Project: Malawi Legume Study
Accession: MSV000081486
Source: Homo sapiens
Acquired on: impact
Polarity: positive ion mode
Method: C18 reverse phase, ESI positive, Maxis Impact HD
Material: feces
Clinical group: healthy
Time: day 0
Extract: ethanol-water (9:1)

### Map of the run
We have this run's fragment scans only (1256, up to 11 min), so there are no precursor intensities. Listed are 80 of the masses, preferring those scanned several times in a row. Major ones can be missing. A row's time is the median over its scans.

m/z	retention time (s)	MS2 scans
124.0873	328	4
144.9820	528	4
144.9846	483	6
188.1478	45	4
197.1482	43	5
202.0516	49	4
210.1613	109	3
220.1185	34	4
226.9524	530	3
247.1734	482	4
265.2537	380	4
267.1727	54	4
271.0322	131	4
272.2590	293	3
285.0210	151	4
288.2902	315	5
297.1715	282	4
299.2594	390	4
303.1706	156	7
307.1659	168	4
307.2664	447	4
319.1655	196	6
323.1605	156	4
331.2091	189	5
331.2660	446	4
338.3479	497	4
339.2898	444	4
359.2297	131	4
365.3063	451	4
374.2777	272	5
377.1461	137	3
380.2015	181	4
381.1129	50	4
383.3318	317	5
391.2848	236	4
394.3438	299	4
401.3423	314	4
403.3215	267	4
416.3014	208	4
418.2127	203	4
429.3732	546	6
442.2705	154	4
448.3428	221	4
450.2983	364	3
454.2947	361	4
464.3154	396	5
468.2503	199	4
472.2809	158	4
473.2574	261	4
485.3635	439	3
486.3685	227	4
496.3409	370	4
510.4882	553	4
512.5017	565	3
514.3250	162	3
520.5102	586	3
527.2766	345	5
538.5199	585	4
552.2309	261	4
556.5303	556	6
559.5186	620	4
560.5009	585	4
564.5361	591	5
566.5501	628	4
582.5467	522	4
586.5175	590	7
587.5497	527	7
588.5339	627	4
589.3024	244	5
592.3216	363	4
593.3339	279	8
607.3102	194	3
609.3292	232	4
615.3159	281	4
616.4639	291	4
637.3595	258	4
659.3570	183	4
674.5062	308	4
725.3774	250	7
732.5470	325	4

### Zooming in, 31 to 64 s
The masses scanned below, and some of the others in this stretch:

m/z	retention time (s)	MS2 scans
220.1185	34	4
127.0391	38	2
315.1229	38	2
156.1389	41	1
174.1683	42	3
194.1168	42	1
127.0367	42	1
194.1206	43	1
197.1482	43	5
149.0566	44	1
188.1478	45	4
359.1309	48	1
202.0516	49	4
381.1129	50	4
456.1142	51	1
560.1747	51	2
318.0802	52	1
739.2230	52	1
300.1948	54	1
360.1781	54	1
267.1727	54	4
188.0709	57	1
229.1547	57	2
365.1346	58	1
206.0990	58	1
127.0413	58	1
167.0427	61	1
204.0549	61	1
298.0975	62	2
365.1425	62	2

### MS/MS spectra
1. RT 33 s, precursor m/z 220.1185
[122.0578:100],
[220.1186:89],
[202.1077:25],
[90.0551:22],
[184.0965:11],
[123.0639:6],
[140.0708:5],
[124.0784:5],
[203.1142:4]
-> [M+H]+ of C9H17NO5, probably pantothenic acid, CC(C)(CO)C(O)C(=O)NCCC(=O)O.
Peak formulas, by exact mass: 220.1186 C9H18NO5+ (precursor); 202.1077 C9H16NO4+ (H2O lost); 184.0965 C9H14NO3+ (2 H2O lost); 140.0708 C7H10NO2+; 90.0551 C3H8NO2+
Ranked candidates for C9H17NO5 [M+H]+: pantothenic acid, CC(C)(CO)C(O)C(=O)NCCC(=O)O 0.88; something else 0.12

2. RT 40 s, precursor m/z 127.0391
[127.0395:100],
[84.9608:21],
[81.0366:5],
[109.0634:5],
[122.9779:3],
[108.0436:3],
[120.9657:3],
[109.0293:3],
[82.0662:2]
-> The ion is C6H7O3+. A better scan would help confirm this.

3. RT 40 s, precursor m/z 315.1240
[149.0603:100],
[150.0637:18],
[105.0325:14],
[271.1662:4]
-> C18H19O5+; most likely C18H18O5 as [M+H]+. No structure assigned. A better scan would help confirm this.
Peak formulas, by exact mass: 149.0603 C9H9O2+
Ranked candidates for C18H18O5 [M+H]+: Diethylene glycol dibenzoate, O=C(OCCOCCOC(=O)c1ccccc1)c1ccccc1 0.40; something else 0.60

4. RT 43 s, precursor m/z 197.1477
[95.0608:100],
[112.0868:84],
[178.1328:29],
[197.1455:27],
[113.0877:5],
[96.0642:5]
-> No confident formula. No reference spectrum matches.

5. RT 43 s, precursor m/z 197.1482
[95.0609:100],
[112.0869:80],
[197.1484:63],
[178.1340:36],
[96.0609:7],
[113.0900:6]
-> No confident formula. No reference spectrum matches.

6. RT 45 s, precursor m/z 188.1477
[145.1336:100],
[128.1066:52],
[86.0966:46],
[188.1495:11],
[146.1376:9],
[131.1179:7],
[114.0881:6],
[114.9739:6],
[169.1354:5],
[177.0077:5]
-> Fragments with one fitting formula: 86.0966 C5H12N+. Often a marker: 86.0966 (leucine or isoleucine immonium); isomers are possible. No confident formula. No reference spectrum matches.

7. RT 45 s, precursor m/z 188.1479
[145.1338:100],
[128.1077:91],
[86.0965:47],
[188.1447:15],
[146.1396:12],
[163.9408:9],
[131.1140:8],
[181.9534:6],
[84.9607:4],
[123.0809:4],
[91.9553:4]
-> Fragments with one fitting formula: 86.0965 C5H12N+. Often a marker: 86.0965 (leucine or isoleucine immonium); isomers are possible. No confident formula. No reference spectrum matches.

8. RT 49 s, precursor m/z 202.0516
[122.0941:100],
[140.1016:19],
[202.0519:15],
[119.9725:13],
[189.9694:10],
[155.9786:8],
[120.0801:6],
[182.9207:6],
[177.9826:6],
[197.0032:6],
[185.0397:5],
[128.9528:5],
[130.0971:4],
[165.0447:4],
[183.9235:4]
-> [M+Na]+ of C6H13NO3S, probably Cyclamate, O=S(=O)(O)NC1CCCCC1. A better scan would help confirm this.
Peak formulas, by exact mass: 202.0519 C6H13NNaO3S+ (precursor); 122.0941 C6H13NNa+ (SO3 lost)
Ranked candidates for C6H13NO3S [M+Na]+: Cyclamate, O=S(=O)(O)NC1CCCCC1 0.74; something else 0.26

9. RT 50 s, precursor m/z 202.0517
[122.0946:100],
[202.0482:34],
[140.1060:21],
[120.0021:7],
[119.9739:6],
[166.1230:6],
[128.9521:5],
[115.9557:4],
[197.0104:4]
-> Tentatively Cyclamate, O=S(=O)(O)NC1CCCCC1 (C6H13NO3S, [M+Na]+). Class: Organic sulfuric acids and derivatives. A better scan would help confirm this.
Peak formulas, by exact mass: 122.0946 C6H13NNa+ (SO3 lost)
Ranked candidates for C6H13NO3S [M+Na]+: Cyclamate, O=S(=O)(O)NC1CCCCC1 0.59; something else 0.41

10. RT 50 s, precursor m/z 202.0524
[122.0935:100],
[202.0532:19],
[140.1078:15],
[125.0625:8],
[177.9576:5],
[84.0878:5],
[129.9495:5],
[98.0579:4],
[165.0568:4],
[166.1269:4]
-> Tentative composition C8H12NO3S+. A better scan would help confirm this. Some main peaks are unassigned, so the spectrum may be mixed.

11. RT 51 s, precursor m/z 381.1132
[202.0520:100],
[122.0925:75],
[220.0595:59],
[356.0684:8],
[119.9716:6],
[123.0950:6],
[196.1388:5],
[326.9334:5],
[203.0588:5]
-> Elutes with scan 8, and together they fit one molecule, C6H13NO3S, as [M+Na]+ there and [2M+Na]+ here. [2M+Na]+ of C6H13NO3S, probably Cyclamate, O=S(=O)(O)NC1CCCCC1. This ion alone may not settle the call.
Peak formulas, by exact mass: 202.0520 C6H13NNaO3S+

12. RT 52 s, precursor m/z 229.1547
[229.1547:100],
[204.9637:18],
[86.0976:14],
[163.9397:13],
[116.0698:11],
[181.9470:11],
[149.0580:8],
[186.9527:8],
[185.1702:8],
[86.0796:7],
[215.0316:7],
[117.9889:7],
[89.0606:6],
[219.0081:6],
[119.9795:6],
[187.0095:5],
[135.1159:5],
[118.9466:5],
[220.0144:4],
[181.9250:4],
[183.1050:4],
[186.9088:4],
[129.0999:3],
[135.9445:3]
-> The ion is C11H21N2O3+. A better scan would help confirm this.

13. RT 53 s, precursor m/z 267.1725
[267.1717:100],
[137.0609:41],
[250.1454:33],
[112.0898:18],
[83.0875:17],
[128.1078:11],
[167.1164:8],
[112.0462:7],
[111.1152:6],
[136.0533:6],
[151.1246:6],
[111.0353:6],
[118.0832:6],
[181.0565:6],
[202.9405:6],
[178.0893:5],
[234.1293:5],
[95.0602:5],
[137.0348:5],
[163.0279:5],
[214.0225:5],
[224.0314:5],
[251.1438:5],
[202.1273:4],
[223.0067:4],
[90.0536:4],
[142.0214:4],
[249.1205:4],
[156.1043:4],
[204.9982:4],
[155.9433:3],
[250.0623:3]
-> Mass differences fit NH3 to 250.1454. Fragments with one fitting formula: 128.1078 C7H14NO+. No confident formula. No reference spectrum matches.

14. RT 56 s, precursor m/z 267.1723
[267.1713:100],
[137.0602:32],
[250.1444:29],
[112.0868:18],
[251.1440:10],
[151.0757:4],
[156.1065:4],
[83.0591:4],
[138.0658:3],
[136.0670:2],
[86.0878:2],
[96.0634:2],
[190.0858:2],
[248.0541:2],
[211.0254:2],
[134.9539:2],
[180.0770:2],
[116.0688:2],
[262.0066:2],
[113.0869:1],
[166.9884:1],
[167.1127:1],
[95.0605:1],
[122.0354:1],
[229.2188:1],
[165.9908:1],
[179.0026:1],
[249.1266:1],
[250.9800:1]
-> Fragments with one fitting formula: 137.0602 C8H9O2+. No confident formula. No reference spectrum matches.

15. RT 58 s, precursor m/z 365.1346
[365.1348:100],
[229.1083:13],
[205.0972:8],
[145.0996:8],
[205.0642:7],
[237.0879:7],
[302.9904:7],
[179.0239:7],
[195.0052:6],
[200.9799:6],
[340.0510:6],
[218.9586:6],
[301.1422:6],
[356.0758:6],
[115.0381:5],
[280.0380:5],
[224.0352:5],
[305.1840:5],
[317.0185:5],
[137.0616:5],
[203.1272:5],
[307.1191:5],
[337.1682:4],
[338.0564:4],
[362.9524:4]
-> Tentative composition C20H22NaO5+. This ion alone may not settle the call.

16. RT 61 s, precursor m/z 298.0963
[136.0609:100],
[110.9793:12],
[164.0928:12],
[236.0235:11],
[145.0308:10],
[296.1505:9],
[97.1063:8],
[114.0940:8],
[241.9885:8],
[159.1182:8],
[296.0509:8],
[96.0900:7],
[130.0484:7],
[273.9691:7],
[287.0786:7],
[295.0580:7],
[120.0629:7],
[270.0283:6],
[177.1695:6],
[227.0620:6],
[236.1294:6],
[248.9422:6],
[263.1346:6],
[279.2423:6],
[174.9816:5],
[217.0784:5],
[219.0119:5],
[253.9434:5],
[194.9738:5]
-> [M+H]+ of C11H15N5O3S; a weak lead is 5'-methylthioadenosine, CSCC1OC(n2cnc3c(N)ncnc32)C(O)C1O or something close to it.
Peak formulas, by exact mass: 236.0235 C8H6N5O2S+; 164.0928 C7H10N5+; 136.0609 C5H6N5+
Ranked candidates for C11H15N5O3S [M+H]+: 5'-methylthioadenosine, CSCC1OC(n2cnc3c(N)ncnc32)C(O)C1O 0.26; something else 0.74

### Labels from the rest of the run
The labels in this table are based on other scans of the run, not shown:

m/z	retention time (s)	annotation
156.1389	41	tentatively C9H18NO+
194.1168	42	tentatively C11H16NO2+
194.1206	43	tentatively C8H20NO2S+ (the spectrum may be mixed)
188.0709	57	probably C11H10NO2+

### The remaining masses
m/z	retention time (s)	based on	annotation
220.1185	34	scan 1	likely pantothenic acid, C9H17NO5 [M+H]+
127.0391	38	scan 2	probably C6H7O3+
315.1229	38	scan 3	probably C18H18O5 [M+H]+
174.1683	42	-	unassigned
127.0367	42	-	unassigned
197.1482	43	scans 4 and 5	unassigned
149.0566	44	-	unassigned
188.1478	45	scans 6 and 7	unassigned
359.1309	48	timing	probably [2M+H]+ of the molecule that gives 202.0516 (likely Cyclamate)
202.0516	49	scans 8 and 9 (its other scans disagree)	likely Cyclamate, C6H13NO3S [M+Na]+
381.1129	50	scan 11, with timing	probably [2M+Na]+ of the molecule that gives 202.0516 (likely Cyclamate)
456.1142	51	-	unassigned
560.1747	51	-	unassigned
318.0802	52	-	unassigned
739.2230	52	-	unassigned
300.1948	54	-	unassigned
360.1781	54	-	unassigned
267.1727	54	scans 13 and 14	unassigned
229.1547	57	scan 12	probably C11H21N2O3+
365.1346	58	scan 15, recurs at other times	tentatively C20H22NaO5+ (perhaps background, or a peak's tail)
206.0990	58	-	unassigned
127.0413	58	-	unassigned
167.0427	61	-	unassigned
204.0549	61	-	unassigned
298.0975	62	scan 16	tentatively 5'-methylthioadenosine or an isomer, C11H15N5O3S [M+H]+
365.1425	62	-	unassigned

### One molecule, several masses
- At 49 s, 3 masses probably come from one molecule, likely Cyclamate (C6H13NO3S): 202.0516 [M+Na]+, 359.1309 [2M+H]+ and 381.1129 [2M+Na]+.